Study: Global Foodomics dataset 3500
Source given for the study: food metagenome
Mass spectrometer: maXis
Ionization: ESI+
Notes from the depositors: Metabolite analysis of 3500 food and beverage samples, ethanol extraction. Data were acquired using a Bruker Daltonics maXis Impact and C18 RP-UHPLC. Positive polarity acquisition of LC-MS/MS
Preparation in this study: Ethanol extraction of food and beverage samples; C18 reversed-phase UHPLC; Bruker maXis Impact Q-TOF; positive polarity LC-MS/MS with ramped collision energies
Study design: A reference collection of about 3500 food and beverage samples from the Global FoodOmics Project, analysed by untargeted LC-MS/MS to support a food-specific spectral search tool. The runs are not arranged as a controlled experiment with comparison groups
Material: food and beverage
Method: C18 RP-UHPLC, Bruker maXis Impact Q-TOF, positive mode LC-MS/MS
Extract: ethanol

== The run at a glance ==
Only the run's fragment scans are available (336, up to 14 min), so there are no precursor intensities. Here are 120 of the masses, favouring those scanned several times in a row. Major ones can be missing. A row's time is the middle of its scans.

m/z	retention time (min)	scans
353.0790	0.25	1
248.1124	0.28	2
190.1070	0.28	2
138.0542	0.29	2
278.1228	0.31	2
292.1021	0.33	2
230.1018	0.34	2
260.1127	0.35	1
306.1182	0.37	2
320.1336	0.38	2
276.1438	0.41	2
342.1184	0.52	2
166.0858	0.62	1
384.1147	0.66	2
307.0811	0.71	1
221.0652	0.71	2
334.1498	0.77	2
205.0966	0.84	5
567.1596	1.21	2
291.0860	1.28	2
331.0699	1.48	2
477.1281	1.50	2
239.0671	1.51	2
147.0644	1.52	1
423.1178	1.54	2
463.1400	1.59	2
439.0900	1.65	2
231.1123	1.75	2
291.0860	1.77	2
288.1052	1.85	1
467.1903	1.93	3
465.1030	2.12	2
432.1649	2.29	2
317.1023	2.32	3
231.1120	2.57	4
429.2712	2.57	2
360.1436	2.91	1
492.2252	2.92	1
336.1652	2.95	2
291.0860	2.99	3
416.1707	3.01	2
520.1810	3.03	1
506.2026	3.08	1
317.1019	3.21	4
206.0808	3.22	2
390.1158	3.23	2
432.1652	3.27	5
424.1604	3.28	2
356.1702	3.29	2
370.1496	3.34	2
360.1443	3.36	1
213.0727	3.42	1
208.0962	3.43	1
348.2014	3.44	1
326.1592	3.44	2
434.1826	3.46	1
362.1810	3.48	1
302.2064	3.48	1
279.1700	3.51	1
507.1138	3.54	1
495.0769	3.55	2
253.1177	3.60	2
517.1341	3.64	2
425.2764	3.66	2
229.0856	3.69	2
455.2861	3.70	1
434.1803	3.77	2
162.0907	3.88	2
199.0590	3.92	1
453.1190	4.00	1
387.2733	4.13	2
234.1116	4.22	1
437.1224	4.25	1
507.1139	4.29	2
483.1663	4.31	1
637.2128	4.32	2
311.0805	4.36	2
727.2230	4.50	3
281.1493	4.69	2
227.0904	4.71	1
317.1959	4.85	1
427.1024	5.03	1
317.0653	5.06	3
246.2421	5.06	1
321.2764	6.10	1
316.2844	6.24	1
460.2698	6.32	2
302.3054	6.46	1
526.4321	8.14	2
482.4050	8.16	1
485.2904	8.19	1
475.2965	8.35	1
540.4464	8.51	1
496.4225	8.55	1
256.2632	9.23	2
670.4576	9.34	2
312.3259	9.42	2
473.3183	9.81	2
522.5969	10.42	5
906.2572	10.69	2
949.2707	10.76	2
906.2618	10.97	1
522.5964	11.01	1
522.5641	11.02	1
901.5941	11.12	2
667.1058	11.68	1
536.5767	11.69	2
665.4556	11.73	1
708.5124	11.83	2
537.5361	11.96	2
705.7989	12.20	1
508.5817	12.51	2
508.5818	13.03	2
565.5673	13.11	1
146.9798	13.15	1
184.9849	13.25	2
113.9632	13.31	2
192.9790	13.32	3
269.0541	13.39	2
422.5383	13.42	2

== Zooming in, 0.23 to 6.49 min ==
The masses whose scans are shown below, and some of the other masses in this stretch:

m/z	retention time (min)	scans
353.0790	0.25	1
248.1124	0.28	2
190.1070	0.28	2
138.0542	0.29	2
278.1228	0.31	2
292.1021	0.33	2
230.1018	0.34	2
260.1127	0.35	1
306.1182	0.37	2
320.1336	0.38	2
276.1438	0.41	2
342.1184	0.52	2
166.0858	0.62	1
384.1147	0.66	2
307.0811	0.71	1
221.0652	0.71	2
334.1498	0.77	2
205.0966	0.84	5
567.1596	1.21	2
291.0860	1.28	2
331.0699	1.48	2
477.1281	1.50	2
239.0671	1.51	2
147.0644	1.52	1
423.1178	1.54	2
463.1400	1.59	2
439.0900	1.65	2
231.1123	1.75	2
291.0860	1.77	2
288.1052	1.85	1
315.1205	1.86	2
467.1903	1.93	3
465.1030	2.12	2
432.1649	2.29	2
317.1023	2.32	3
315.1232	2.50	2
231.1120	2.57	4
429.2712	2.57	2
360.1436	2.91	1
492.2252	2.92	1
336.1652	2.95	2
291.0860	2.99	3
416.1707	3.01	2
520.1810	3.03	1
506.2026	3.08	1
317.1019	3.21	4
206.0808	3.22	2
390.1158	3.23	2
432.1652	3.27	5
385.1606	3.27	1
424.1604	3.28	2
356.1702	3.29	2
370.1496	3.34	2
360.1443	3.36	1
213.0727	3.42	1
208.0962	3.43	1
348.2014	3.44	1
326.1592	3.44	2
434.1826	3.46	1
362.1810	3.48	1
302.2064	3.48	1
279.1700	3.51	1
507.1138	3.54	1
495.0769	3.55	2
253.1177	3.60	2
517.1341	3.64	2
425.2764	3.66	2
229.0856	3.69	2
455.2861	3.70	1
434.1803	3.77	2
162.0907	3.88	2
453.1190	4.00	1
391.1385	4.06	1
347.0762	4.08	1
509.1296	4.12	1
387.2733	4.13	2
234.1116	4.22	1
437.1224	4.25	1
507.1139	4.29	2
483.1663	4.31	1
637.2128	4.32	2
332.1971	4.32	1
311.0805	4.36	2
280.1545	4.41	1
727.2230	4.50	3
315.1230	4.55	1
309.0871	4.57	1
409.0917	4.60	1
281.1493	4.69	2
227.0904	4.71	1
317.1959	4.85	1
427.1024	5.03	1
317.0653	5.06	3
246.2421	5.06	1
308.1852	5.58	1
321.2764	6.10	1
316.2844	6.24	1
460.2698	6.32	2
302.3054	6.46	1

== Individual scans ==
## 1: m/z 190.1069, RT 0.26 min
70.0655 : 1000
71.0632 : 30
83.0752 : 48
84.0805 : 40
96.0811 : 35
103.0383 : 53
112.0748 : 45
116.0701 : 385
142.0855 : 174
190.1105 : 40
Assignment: Tentative composition C8H16NO4+. Estimated probability 0.81.
Annotated peaks: 70.0655 C4H8N+ (loss of C4H8O4); 103.0383 C4H7O3+ (loss of C4H9NO); 112.0748 C6H10NO+ (loss of C2H6O3); 116.0701 C5H10NO2+ (loss of C3H6O2); 142.0855 C7H12NO2+ (loss of CH4O2)

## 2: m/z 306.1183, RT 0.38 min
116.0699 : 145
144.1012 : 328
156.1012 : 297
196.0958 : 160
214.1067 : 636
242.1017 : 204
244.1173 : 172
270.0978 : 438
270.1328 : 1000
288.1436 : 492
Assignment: Likely formula C12H19NO8 ([M+H]+, ion C12H20NO8+). Estimated probability 0.94.
Annotated peaks: 116.0699 C5H10NO2+ (loss of C7H10O6); 144.1012 C7H14NO2+ (loss of C5H6O6); 156.1012 C8H14NO2+ (loss of C4H6O6); 196.0958 C10H14NO3+ (loss of C2H6O5); 214.1067 C10H16NO4+ (loss of C2H4O4); 242.1017 C11H16NO5+ (loss of CH2O2 + H2O); 244.1173 C11H18NO5+ (loss of CH2O3); 270.0978 C12H16NO6+ (loss of 2 H2O)

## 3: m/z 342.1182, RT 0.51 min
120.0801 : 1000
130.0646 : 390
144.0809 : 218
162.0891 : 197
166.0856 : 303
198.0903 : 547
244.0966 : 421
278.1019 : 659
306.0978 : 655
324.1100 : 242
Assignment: Likely formula C15H19NO8 ([M+H]+, ion C15H20NO8+). Estimated probability 0.99. Likely class: Carboxylic acids and derivatives.
Annotated peaks: 120.0801 C8H10N+; 130.0646 C9H8N+; 144.0809 C10H10N+ (loss of C5H10O8); 166.0856 C9H12NO2+ (loss of C6H8O6); 198.0903 C13H12NO+; 244.0966 C14H14NO3+; 278.1019 C14H16NO5+ (loss of CH2O2 + H2O); 306.0978 C15H16NO6+ (loss of 2 H2O)
Candidates for C15H19NO8 [M+H]+, with the chance of each: O=C(O)C(Cc1ccccc1)NCC(=O)C(O)C(O)C(O)C(=O)O, p=0.13; O=C(O)C(Cc1ccccc1)NC(=O)C1OC(O)C(O)C(O)C1O (in silico), p=0.11; none of these, p=0.76

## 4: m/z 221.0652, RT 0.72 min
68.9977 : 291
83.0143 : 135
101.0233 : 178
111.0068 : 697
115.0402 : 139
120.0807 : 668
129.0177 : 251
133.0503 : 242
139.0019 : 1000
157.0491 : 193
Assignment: Precursor loses CH2O2 + H2O to 157.0491. By mass alone: 101.0233 C4H5O3+. Formula: undetermined. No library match.

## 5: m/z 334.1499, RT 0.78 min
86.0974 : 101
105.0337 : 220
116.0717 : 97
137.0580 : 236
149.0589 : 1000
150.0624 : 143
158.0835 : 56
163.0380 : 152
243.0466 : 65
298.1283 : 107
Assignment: Likely 2-Hydroxy-4-(2-hydroxyethyl)phenyl-beta-D-glucopyranoside, OCCc1ccc(OC2OC(CO)C(O)C(O)C2O)c(O)c1 or a close isomer (C14H20O8, [M+NH4]+). Estimated probability 0.74. Likely class: Organooxygen compounds. A better scan would help confirm this.
Annotated peaks: 105.0337 C7H5O+; 149.0589 C9H9O2+; 163.0380 C9H7O3+; 298.1283 C14H20NO6+ (loss of 2 H2O)

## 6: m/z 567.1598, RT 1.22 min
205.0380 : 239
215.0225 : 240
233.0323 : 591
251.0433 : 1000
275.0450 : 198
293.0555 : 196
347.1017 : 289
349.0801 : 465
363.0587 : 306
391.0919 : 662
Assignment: Ranked ion formulas (unconfirmed): C28H27N2O11+, score 0.11. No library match.

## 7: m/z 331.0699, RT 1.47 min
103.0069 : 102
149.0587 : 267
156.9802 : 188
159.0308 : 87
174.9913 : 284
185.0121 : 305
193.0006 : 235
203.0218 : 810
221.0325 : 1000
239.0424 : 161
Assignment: Likely calcium adduct ion: CaC12H19O8+. Estimated probability 0.59.

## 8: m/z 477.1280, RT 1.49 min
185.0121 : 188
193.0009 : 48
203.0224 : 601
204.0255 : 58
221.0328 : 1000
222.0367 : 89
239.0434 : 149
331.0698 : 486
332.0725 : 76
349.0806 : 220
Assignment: Likely metal adduct ion. Estimated probability 0.73.

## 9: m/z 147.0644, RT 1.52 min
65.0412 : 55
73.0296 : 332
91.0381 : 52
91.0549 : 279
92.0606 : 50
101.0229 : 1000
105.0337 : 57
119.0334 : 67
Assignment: Likely formula C6H10O4 ([M+H]+, ion C6H11O4+). Estimated probability 0.91.
Annotated peaks: 91.0381 C3H7O3+ (loss of C3H4O); 101.0229 C4H5O3+ (loss of C2H6O); 119.0334 C4H7O4+ (loss of C2H4)
Candidates for C6H10O4 [M+H]+, with the chance of each: 4-Ethoxy-4-oxobutanoic acid, CCOC(=O)CCC(=O)O, p=0.42; ethyl 4-hydroxy-3-oxobutanoate, CCOC(=O)CC(=O)CO, p=0.04; none of these, p=0.54

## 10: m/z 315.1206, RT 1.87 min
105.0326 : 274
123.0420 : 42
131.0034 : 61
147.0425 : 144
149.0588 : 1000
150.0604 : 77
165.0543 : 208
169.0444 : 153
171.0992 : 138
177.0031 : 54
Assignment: Tentative composition C16H20NaO5+. Another ion of the same compound would help confirm this. Estimated probability 0.52.
Annotated peaks: 105.0326 C7H5O+; 123.0420 C5H8NaO2+ (loss of C11H12O3); 149.0588 C9H9O2+ (loss of C7H11NaO3); 165.0543 C9H9O3+ (loss of C7H11NaO2)

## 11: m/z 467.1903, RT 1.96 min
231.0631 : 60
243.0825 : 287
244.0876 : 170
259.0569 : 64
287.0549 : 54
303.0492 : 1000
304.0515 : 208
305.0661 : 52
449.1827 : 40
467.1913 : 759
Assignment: Ranked ion formulas (unconfirmed): C22H26F3N4O4+, score 0.16. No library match.

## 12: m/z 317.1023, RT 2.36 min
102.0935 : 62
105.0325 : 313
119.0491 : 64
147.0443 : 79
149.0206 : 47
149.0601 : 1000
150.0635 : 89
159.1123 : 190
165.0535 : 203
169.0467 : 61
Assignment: Composition C17H17O6+; not identified further. Estimated probability 0.98.
Annotated peaks: 105.0325 C7H5O+; 119.0491 C8H7O+ (loss of C9H10O5); 147.0443 C9H7O2+ (loss of C8H10O4); 149.0601 C9H9O2+ (loss of C8H8O4); 165.0535 C9H9O3+ (loss of C8H8O3)

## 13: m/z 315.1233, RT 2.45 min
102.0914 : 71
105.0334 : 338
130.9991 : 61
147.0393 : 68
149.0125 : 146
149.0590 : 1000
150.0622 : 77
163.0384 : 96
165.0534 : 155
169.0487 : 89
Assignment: Likely Diethylene glycol dibenzoate, O=C(OCCOCCOC(=O)c1ccccc1)c1ccccc1 or a close isomer (C18H18O5, [M+H]+). Estimated probability 0.85.
Annotated peaks: 105.0334 C7H5O+; 149.0590 C9H9O2+ (loss of C9H10O3); 163.0384 C9H7O3+ (loss of C9H12O2); 165.0534 C9H9O3+ (loss of C9H10O2); 169.0487 C8H9O4+ (loss of C10H10O)
Candidates for C18H18O5 [M+H]+, with the chance of each: Diethylene glycol dibenzoate, O=C(OCCOCCOC(=O)c1ccccc1)c1ccccc1, p=0.42; none of these, p=0.58

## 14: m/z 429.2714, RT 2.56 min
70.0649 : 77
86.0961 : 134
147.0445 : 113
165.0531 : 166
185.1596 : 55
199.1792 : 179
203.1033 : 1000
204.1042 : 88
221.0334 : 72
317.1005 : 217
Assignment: Likely formula C20H36N4O6 ([M+H]+, ion C20H37N4O6+).

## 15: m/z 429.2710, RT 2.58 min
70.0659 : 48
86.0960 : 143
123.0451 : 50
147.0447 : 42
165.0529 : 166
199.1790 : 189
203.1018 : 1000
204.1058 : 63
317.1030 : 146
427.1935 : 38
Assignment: Likely formula C20H36N4O6 ([M+H]+, ion C20H37N4O6+). Estimated probability 0.98. Likely class: Polypeptides.
Annotated peaks: 70.0659 C4H8N+; 86.0960 C5H12N+; 165.0529 C7H7N3O2+•; 199.1790 C11H23N2O+; 203.1018 C8H15N2O4+

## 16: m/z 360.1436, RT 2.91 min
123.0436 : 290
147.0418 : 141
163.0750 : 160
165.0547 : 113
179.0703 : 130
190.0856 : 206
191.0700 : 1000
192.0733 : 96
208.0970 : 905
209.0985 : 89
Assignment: Likely formula C19H21NO6 ([M+H]+, ion C19H22NO6+). Estimated probability 0.96. Likely class: Flavonoids.
Annotated peaks: 123.0436 C7H7O2+; 163.0750 C10H11O2+ (loss of C9H11NO4); 165.0547 C9H9O3+ (loss of C10H13NO3); 179.0703 C10H11O3+ (loss of C9H11NO3); 190.0856 C11H12NO2+ (loss of C8H10O4); 191.0700 C11H11O3+ (loss of C8H11NO3); 208.0970 C11H14NO3+ (loss of C8H8O3)
Candidates for C19H21NO6 [M+H]+, with the chance of each: Oc1ccc(C2Oc3cc(O)c(C4CCCN4)c(O)c3CC2O)cc1O (in silico), p=0.12; Oc1ccc(C2Oc3c(c(O)cc(O)c3C3CCCN3)CC2O)cc1O (in silico), p=0.03; none of these, p=0.85

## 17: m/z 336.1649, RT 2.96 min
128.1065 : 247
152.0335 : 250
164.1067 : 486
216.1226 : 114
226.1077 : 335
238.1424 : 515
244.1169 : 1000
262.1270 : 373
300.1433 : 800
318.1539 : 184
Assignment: Likely formula C14H25NO8 ([M+H]+, ion C14H26NO8+). Estimated probability 0.97.
Annotated peaks: 128.1065 C7H14NO+; 152.0335 C7H6NO3+; 164.1067 C10H14NO+; 216.1226 C10H18NO4+ (loss of C4H8O4); 226.1077 C11H16NO4+; 238.1424 C13H20NO3+; 244.1169 C11H18NO5+ (loss of C3H8O3); 262.1270 C11H20NO6+ (loss of C3H6O2); 300.1433 C14H22NO6+ (loss of 2 H2O); 318.1539 C14H24NO7+ (loss of H2O)

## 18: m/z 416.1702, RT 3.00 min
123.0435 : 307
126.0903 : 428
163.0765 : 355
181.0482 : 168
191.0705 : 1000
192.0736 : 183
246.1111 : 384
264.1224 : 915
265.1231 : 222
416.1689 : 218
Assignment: Likely formula C22H25NO7 ([M+H]+, ion C22H26NO7+). Estimated probability 0.93. Likely class: Flavonoids.
Annotated peaks: 123.0435 C7H7O2+; 126.0903 C7H12NO+; 181.0482 C9H9O4+; 191.0705 C11H11O3+; 246.1111 C14H16NO3+ (loss of C8H10O4); 264.1224 C14H18NO4+ (loss of C8H8O3); 416.1689 C22H26NO7+ precursor

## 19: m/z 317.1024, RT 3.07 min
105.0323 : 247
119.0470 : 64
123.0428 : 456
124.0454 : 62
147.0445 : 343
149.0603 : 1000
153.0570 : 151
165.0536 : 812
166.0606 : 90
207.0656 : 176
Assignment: Likely formula C17H16O6 ([M+H]+, ion C17H17O6+). A better scan would help confirm this. Estimated probability 0.80.
Annotated peaks: 105.0323 C7H5O+; 123.0428 C7H7O2+ (loss of C10H10O4); 147.0445 C9H7O2+ (loss of C8H10O4); 149.0603 C9H9O2+ (loss of C8H8O4); 165.0536 C9H9O3+ (loss of C8H8O3); 207.0656 C11H11O4+ (loss of C6H6O2)

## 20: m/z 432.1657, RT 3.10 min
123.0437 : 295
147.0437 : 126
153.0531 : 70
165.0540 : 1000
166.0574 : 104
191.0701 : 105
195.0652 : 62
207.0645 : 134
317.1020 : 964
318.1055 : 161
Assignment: Tentative composition C22H26NO8+. Estimated probability 0.81.
Annotated peaks: 123.0437 C7H7O2+; 147.0437 C9H7O2+; 165.0540 C9H9O3+; 191.0701 C11H11O3+; 195.0652 C10H11O4+; 207.0645 C11H11O4+; 317.1020 C17H17O6+ (loss of C5H9NO2)

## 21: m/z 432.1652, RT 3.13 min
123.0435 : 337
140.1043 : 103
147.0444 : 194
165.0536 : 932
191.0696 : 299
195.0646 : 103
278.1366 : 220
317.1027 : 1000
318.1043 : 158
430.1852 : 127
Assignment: Tentative composition C22H26NO8+. Estimated probability 0.81.
Annotated peaks: 123.0435 C7H7O2+; 147.0444 C9H7O2+; 165.0536 C9H9O3+; 191.0696 C11H11O3+; 195.0646 C10H11O4+; 278.1366 C15H20NO4+ (loss of C7H6O4); 317.1027 C17H17O6+ (loss of C5H9NO2)

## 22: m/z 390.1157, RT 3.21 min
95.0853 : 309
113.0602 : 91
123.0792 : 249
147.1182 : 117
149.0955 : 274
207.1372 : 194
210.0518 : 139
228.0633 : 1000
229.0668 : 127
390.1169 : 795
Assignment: Likely formula C17H21NO8 ([M+Na]+, ion C17H21NNaO8+). Estimated probability 0.95.
Annotated peaks: 95.0853 C7H11+; 113.0602 C6H9O2+; 123.0792 C8H11O+; 149.0955 C10H13O+; 207.1372 C13H19O2+ (loss of C4H2NNaO6); 210.0518 C11H9NNaO2+ (loss of C6H12O6); 228.0633 C11H11NNaO3+ (loss of C6H10O5); 390.1169 C17H21NNaO8+ precursor

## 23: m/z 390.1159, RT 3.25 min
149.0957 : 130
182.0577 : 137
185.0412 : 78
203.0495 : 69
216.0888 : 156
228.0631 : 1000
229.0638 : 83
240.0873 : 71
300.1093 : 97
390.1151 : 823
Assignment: Likely formula C17H21NO8 ([M+Na]+, ion C17H21NNaO8+). Estimated probability 0.87. Likely class: Indoles and derivatives.
Annotated peaks: 149.0957 C10H13O+; 182.0577 C10H9NNaO+; 185.0412 C6H10NaO5+; 228.0631 C11H11NNaO3+ (loss of C6H10O5); 240.0873 C11H14NO5+ (loss of C6H7NaO3); 390.1151 C17H21NNaO8+ precursor
Candidates for C17H21NO8 [M+Na]+, with the chance of each: O=C(O)C(Cc1c[nH]c2ccccc12)OC1OC(CO)C(O)C(O)C1O (in silico), p=0.15; none of these, p=0.85

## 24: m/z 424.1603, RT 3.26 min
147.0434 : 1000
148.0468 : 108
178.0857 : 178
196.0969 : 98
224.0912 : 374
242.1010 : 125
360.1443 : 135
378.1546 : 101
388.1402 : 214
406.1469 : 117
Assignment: Likely formula C20H25NO9 ([M+H]+, ion C20H26NO9+). Estimated probability 0.99.
Annotated peaks: 147.0434 C9H7O2+; 178.0857 C10H12NO2+; 196.0969 C10H14NO3+; 224.0912 C11H14NO4+; 242.1010 C11H16NO5+ (loss of C9H10O4); 360.1443 C19H22NO6+ (loss of CH2O2 + H2O); 378.1546 C19H24NO7+ (loss of CH2O2); 388.1402 C20H22NO7+ (loss of 2 H2O); 406.1469 C20H24NO8+ (loss of H2O)
Candidates for C20H25NO9 [M+H]+, with the chance of each: O=C(C=Cc1ccc(O)cc1)OCC1OC(O)(CN2CCCC2C(=O)O)C(O)C1O (in silico), p=0.10; O=C(C=Cc1ccc(O)cc1)OC1COC(O)(CN2CCCC2C(=O)O)C(O)C1O (in silico), p=0.04; none of these, p=0.86

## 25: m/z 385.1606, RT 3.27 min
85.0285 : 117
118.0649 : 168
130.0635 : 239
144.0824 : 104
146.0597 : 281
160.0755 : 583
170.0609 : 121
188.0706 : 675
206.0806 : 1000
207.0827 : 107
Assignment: Appears at about the same time as scan 22, and together they fit one molecule, C17H21NO8, as [M+Na]+ there and [M+NH4]+ here. That would make the ion C17H25N2O8+.
Annotated peaks: 85.0285 C4H5O2+; 118.0649 C8H8N+; 146.0597 C9H8NO+; 160.0755 C10H10NO+; 188.0706 C11H10NO2+ (loss of C6H15NO6); 206.0806 C11H12NO3+ (loss of C6H13NO5)
Candidates for C17H21NO8 [M+NH4]+, with the chance of each: O=C(O)C(Cc1c[nH]c2ccccc12)OC1OC(CO)C(O)C(O)C1O (in silico), p=0.12; none of these, p=0.88

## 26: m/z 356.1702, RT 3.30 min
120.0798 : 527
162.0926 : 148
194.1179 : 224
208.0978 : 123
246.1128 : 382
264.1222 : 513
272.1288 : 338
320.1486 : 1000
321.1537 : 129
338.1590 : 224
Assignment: Likely formula C17H25NO7 ([M+H]+, ion C17H26NO7+). Estimated probability 0.95. Likely class: Carboxylic acids and derivatives.
Annotated peaks: 120.0798 C8H10N+; 194.1179 C11H16NO2+ (loss of C6H10O5); 246.1128 C14H16NO3+; 264.1222 C14H18NO4+ (loss of C3H8O3); 272.1288 C16H18NO3+; 320.1486 C17H22NO5+ (loss of 2 H2O); 338.1590 C17H24NO6+ (loss of H2O)

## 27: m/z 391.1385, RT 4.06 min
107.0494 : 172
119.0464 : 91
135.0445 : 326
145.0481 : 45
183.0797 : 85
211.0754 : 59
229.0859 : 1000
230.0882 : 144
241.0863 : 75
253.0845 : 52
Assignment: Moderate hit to Piceid, OCC1OC(Oc2cc(O)cc(C=Cc3ccc(O)cc3)c2)C(O)C(O)C1O; C20H22O8 as [M+H]+. The formula is firmer than the structure. The spectrum does not separate it from E-Resveratroloside (OCC1OC(Oc2ccc(C=Cc3cc(O)cc(O)c3)cc2)C(O)C(O)C1O). Belongs to Stilbenes.
Annotated peaks: 107.0494 C7H7O+; 135.0445 C8H7O2+; 183.0797 C13H11O+; 211.0754 C14H11O2+ (loss of C6H12O6); 229.0859 C14H13O3+ (loss of C6H10O5); 253.0845 C16H13O3+ (loss of C4H10O5)

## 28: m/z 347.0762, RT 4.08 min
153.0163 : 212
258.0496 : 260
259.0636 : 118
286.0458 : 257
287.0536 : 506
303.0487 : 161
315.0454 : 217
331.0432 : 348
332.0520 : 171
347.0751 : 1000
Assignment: [M+H]+ of C17H14O8: Syringetin, COc1cc(-c2oc3cc(O)cc(O)c3c(=O)c2O)cc(OC)c1O, or an isomer much like it. Estimated probability 0.98. Likely class: Flavonoids.
Annotated peaks: 286.0458 C15H10O6+•; 287.0536 C15H11O6+ (loss of C2H4O2); 303.0487 C15H11O7+ (loss of C2H4O); 331.0432 C16H11O8+ (loss of CH4); 332.0520 C16H12O8+•; 347.0751 C17H15O8+ precursor
Candidates for C17H14O8 [M+H]+, with the chance of each: Syringetin, COc1cc(-c2oc3cc(O)cc(O)c3c(=O)c2O)cc(OC)c1O, p=0.22; none of these, p=0.78

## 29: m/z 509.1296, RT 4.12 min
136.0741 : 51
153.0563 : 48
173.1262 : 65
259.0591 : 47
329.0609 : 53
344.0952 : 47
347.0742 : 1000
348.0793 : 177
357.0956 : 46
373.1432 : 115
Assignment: Composition C23H25O13+; not identified further. Estimated probability 0.98. Likely class: Flavonoids.
Annotated peaks: 259.0591 C14H11O5+; 347.0742 C17H15O8+ (loss of C6H10O5); 357.0956 C19H17O7+ (loss of C4H8O6)
Candidates for C23H24O13 [M+H]+, with the chance of each: Syringetin-3-O-glucoside, COc1cc(-c2oc3cc(O)cc(O)c3c(=O)c2OC2OC(CO)C(O)C(O)C2O)cc(OC)c1O, p=0.11; none of these, p=0.89

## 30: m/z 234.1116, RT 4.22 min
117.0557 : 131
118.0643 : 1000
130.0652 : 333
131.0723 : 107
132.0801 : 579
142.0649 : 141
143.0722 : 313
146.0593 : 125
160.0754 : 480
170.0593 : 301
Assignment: Likely formula C13H15NO3 ([M+H]+, ion C13H16NO3+). Estimated probability 1.00. Likely class: Indoles and derivatives.
Annotated peaks: 118.0643 C8H8N+ (loss of C5H8O3); 130.0652 C9H8N+ (loss of C4H8O3); 131.0723 C9H9N+•; 132.0801 C9H10N+ (loss of C4H6O3); 142.0649 C10H8N+ (loss of C3H8O3); 143.0722 C10H9N+•; 146.0593 C9H8NO+ (loss of C4H8O2); 160.0754 C10H10NO+ (loss of C3H6O2); 170.0593 C11H8NO+
Candidates for C13H15NO3 [M+H]+, with the chance of each: ethyl 2-hydroxy-3-(1H-indol-2-yl)propanoate, CCOC(=O)C(O)Cc1cc2ccccc2[nH]1, p=0.17; ethyl 2-hydroxy-3-(1H-indol-3-yl)propanoate, CCOC(=O)C(O)Cc1c[nH]c2ccccc12 (in silico), p=0.12; none of these, p=0.71

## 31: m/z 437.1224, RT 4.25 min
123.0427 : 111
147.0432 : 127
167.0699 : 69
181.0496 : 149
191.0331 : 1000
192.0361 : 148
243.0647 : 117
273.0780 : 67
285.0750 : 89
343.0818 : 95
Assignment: Likely formula C24H20O8 ([M+H]+, ion C24H21O8+). Estimated probability 0.95.
Annotated peaks: 147.0432 C9H7O2+; 167.0699 C9H11O3+; 181.0496 C9H9O4+; 191.0331 C10H7O4+; 243.0647 C14H11O4+ (loss of C10H10O4); 285.0750 C16H13O5+ (loss of C8H8O3); 343.0818 C18H15O7+ (loss of C6H6O)
Candidates for C24H20O8 [M+H]+, with the chance of each: O=C1CC(c2ccc(O)cc2)c2c(cc(O)c3c2OC(c2ccc(O)c(O)c2)C(O)C3)O1, p=0.13; O=C1CC(c2ccc(O)cc2)c2c(O)cc3c(c2O1)CC(O)C(c1ccc(O)c(O)c1)O3 (in silico), p=0.05; none of these, p=0.82

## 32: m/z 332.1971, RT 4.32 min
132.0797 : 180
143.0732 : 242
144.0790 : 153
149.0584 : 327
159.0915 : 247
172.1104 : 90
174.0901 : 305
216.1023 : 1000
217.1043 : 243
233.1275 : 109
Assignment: Likely formula C18H25N3O3 ([M+H]+, ion C18H26N3O3+). Estimated probability 0.99. Likely class: Carboxylic acids and derivatives.
Annotated peaks: 132.0797 C9H10N+; 143.0732 C10H9N+•; 149.0584 C9H9O2+ (loss of C9H17N3O); 159.0915 C10H11N2+ (loss of C8H15NO3); 174.0901 C11H12NO+ (loss of C7H14N2O2); 216.1023 C13H14NO2+ (loss of C5H12N2O); 233.1275 C13H17N2O2+ (loss of C5H9NO)
Candidates for C18H25N3O3 [M+H]+, with the chance of each: CCOC(=O)C(Cc1c[nH]c2ccccc12)NC(=O)C(N)C(C)C (in silico), p=0.22; none of these, p=0.78

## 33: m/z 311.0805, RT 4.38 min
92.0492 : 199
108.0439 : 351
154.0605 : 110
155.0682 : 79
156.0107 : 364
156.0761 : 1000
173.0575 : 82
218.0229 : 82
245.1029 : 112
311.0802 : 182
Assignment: Likely Sulfadimethoxine, COc1cc(NS(=O)(=O)c2ccc(N)cc2)nc(OC)n1 (C12H14N4O4S, [M+H]+). Estimated probability 0.79. Likely class: Benzene and substituted derivatives.
Annotated peaks: 92.0492 C6H6N+; 108.0439 C6H6NO+; 154.0605 C6H8N3O2+ (loss of C6H7NO2S); 156.0107 C6H6NO2S+ (loss of C6H9N3O2); 156.0761 C6H10N3O2+ (loss of C6H5NO2S); 218.0229 C6H8N3O4S+ (loss of C6H7N); 245.1029 C12H13N4O2+ (loss of H2O2S); 311.0802 C12H15N4O4S+ precursor
Candidates for C12H14N4O4S [M+H]+, with the chance of each: Sulfadimethoxine, COc1cc(NS(=O)(=O)c2ccc(N)cc2)nc(OC)n1, p=0.79; sulphamoprine, COc1cc(OC)nc(NS(=O)(=O)c2ccc(N)cc2)n1, p=0.09; Sulfadoxine, COc1ncnc(NS(=O)(=O)c2ccc(N)cc2)c1OC, p=0.05; none of these, p=0.07

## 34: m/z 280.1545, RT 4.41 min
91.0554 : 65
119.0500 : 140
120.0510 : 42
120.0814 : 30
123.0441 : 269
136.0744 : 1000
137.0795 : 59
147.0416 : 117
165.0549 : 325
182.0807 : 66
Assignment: Level 2: C15H21NO4 | [M+H]+ | CCCCCC(=O)NC(Cc1ccc(O)cc1)C(=O)O.
Annotated peaks: 120.0814 C8H10N+ phenylalanine immonium; 123.0441 C7H7O2+ (loss of C8H15NO2); 136.0744 C8H10NO+ tyrosine immonium; 165.0549 C9H9O3+ (loss of C6H13NO); 182.0807 C9H12NO3+ (loss of C6H10O)

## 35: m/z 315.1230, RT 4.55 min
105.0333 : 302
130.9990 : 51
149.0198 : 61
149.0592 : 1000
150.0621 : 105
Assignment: Likely Diethylene glycol dibenzoate, O=C(OCCOCCOC(=O)c1ccccc1)c1ccccc1 or a close isomer (C18H18O5, [M+H]+). Estimated probability 0.89.
Annotated peaks: 105.0333 C7H5O+; 149.0592 C9H9O2+ (loss of C9H10O3)
Candidates for C18H18O5 [M+H]+, with the chance of each: Diethylene glycol dibenzoate, O=C(OCCOCCOC(=O)c1ccccc1)c1ccccc1, p=0.42; none of these, p=0.58

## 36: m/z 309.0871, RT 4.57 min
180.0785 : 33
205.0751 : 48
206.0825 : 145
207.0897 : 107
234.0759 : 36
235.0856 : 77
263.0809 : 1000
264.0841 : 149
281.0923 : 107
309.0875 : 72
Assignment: Likely Flazin, O=C(O)c1cc2c([nH]c3ccccc32)c(-c2ccc(CO)o2)n1 (C17H12N2O4, [M+H]+). Estimated probability 0.81. Likely class: Harmala alkaloids.
Annotated peaks: 205.0751 C14H9N2+ (loss of C3H4O4); 206.0825 C14H10N2+•; 235.0856 C15H11N2O+ (loss of C2H2O3); 263.0809 C16H11N2O2+ (loss of CH2O2); 281.0923 C16H13N2O3+ (loss of CO); 309.0875 C17H13N2O4+ precursor
Candidates for C17H12N2O4 [M+H]+, with the chance of each: Flazin, O=C(O)c1cc2c([nH]c3ccccc32)c(-c2ccc(CO)o2)n1, p=0.81; none of these, p=0.19

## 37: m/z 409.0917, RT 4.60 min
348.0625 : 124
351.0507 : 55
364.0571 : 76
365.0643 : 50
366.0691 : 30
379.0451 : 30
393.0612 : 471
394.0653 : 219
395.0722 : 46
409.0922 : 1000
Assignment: Tentative composition C22H17O8+. Estimated probability 0.71.
Annotated peaks: 348.0625 C20H12O6+•; 351.0507 C19H11O7+ (loss of C3H6O); 364.0571 C20H12O7+•; 365.0643 C20H13O7+ (loss of C2H4O); 379.0451 C20H11O8+ (loss of C2H6); 393.0612 C21H13O8+ (loss of CH4); 409.0922 C22H17O8+ precursor

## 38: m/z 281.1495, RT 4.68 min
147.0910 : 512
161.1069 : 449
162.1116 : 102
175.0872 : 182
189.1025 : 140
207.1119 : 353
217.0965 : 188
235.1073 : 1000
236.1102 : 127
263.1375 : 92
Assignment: Likely formula C14H20N2O4 ([M+H]+, ion C14H21N2O4+). Estimated probability 0.99.
Annotated peaks: 147.0910 C9H11N2+ (loss of C5H10O4); 161.1069 C10H13N2+ (loss of C4H8O4); 189.1025 C11H13N2O+ (loss of C3H8O3); 207.1119 C11H15N2O2+ (loss of C3H6O2); 217.0965 C12H13N2O2+; 235.1073 C12H15N2O3+ (loss of C2H6O); 263.1375 C14H19N2O3+ (loss of H2O)

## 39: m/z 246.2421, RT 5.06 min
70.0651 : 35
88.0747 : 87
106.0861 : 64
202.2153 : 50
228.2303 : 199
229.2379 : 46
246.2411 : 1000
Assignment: Composition C14H32NO2+; not identified further.

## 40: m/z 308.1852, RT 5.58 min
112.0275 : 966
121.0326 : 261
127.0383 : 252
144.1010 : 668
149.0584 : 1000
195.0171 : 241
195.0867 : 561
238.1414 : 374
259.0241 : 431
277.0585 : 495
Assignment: Tentative composition C17H26NO4+. Much of the strong signal is not assigned to this ion.

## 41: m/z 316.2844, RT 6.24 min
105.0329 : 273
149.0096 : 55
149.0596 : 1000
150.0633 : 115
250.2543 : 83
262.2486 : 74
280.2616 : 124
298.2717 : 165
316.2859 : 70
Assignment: Likely formula C18H37NO3 ([M+H]+, ion C18H38NO3+).

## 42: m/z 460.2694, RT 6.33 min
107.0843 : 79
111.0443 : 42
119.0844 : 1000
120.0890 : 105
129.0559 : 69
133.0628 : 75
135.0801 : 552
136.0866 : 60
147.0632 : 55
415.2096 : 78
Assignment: By mass alone: 135.0801 C9H11O+, 119.0844 C9H11+. Formula: undetermined. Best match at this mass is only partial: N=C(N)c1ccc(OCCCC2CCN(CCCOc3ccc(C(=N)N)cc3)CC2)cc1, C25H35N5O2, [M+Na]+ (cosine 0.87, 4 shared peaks).

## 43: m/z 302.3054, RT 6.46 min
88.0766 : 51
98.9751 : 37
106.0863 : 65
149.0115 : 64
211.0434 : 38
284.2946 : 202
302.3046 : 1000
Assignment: Composition C18H40NO2+; not identified further. A better scan would help confirm this. Estimated probability 0.98.
Annotated peaks: 106.0863 C4H12NO2+ (loss of C14H28); 284.2946 C18H38NO+ (loss of H2O); 302.3046 C18H40NO2+ precursor
Candidates, with the chance of each: stearic acid, CCCCCCCCCCCCCCCCCC(=O)O as [M+NH4]+, p=0.29; 2,2'-(Tetradecylimino)diethanol, CCCCCCCCCCCCCCN(CCO)CCO as [M+H]+, p=0.04; none of these, p=0.67

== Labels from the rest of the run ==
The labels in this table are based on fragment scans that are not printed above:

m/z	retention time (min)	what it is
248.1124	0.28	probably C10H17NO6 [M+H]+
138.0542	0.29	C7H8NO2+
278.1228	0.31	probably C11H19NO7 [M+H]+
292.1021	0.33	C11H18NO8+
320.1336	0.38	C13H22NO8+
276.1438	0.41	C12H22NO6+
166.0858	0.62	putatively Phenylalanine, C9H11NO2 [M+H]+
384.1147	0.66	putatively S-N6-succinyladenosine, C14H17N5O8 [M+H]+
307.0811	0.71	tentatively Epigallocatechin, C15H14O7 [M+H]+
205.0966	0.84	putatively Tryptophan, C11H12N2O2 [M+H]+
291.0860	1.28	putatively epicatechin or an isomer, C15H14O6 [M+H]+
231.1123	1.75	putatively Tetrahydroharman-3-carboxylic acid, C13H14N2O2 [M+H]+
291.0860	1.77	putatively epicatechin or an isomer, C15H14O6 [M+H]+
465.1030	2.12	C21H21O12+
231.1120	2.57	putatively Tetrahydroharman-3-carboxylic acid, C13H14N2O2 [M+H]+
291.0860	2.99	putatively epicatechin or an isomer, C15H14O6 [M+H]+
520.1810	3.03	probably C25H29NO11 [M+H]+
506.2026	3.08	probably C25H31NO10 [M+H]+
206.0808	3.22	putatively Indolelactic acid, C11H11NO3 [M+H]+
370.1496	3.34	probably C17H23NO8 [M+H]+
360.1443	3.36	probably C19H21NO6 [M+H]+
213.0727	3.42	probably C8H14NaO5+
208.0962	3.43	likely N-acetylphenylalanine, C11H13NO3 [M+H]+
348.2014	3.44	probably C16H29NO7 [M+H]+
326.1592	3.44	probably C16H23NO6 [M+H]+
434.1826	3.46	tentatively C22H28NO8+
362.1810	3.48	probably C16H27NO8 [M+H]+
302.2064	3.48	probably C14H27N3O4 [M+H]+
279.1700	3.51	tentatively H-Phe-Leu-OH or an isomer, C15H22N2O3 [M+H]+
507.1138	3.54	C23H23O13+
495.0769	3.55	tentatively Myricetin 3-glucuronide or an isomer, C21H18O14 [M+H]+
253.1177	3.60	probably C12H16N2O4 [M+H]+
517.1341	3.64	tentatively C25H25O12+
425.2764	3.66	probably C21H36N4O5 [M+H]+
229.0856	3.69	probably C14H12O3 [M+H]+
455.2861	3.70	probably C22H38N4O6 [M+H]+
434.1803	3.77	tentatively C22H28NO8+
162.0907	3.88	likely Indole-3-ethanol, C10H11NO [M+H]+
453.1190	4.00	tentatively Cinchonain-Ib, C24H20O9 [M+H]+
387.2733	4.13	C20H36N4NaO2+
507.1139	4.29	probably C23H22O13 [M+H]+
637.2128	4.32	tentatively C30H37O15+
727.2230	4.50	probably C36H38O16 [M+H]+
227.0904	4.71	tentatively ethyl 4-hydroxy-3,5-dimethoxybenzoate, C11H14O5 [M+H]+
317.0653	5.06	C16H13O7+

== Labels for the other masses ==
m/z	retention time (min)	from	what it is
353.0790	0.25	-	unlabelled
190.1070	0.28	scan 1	tentatively C8H16NO4+
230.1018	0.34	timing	probably [M+H-H2O]+ of the molecule that gives 248.1124 (C10H17NO6)
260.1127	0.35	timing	probably [M+H-H2O]+ of the molecule that gives 278.1228 (C11H19NO7)
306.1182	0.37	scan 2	probably C12H19NO8 [M+H]+
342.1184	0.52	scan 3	probably C15H19NO8 [M+H]+
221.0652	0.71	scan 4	unlabelled
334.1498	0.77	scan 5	likely 2-Hydroxy-4-(2-hydroxyethyl)phenyl-beta-D-glucopyranoside or an isomer, C14H20O8 [M+NH4]+
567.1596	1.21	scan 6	unlabelled
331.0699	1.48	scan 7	probably a calcium adduct ion
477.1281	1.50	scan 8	probably a metal adduct ion
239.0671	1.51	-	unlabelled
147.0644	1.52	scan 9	probably C6H10O4 [M+H]+
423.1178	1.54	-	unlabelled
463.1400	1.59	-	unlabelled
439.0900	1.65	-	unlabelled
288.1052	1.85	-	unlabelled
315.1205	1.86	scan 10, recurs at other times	tentatively C16H20NaO5+ (perhaps background, or a peak's tail)
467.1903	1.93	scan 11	unlabelled
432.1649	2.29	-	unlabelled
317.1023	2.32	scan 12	C17H17O6+
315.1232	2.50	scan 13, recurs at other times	likely Diethylene glycol dibenzoate or an isomer, C18H18O5 [M+H]+, usually a lab contaminant (perhaps background, or a peak's tail)
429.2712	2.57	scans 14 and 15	probably C20H36N4O6 [M+H]+
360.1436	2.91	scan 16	probably C19H21NO6 [M+H]+
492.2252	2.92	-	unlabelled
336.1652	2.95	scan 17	probably C14H25NO8 [M+H]+
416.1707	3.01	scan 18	probably C22H25NO7 [M+H]+
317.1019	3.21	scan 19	probably C17H16O6 [M+H]+
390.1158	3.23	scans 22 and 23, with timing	probably [M+Na]+ of the molecule that gives 385.1606 (C17H21NO8)
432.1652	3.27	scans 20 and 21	tentatively C22H26NO8+
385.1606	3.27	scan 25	probably C17H21NO8 [M+NH4]+
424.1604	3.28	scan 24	probably C20H25NO9 [M+H]+
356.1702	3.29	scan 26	probably C17H25NO7 [M+H]+
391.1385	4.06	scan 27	tentatively Piceid or an isomer, C20H22O8 [M+H]+
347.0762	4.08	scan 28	Syringetin or an isomer, C17H14O8 [M+H]+
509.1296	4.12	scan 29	C23H25O13+
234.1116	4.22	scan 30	probably C13H15NO3 [M+H]+
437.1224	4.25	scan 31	probably C24H20O8 [M+H]+
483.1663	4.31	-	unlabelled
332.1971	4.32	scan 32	probably C18H25N3O3 [M+H]+
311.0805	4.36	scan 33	likely Sulfadimethoxine, C12H14N4O4S [M+H]+, often an added standard
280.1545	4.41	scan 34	putatively CCCCCC(=O)NC(Cc1ccc(O)cc1)C(=O)O, C15H21NO4 [M+H]+
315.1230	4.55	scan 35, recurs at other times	likely Diethylene glycol dibenzoate or an isomer, C18H18O5 [M+H]+, usually a lab contaminant (perhaps background, or a peak's tail)
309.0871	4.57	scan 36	likely Flazin, C17H12N2O4 [M+H]+
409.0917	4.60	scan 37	tentatively C22H17O8+
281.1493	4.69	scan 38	probably C14H20N2O4 [M+H]+
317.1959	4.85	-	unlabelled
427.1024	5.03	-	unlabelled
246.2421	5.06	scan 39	probably C14H32NO2+
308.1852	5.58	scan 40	tentatively C17H26NO4+ (the spectrum may be mixed)
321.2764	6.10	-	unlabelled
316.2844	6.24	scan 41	probably C18H37NO3 [M+H]+
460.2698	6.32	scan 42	unlabelled
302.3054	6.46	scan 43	probably C18H40NO2+

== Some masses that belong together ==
- At 0.28 min, 2 masses probably come from one molecule, C10H17NO6: 248.1124 [M+H]+ and 230.1018 [M+H-H2O]+.
- At 0.31 min, 2 masses probably come from one molecule, C11H19NO7: 278.1228 [M+H]+ and 260.1127 [M+H-H2O]+.
- At 3.27 min, 2 masses probably come from one molecule, C17H21NO8: 385.1606 [M+NH4]+ and 390.1158 [M+Na]+.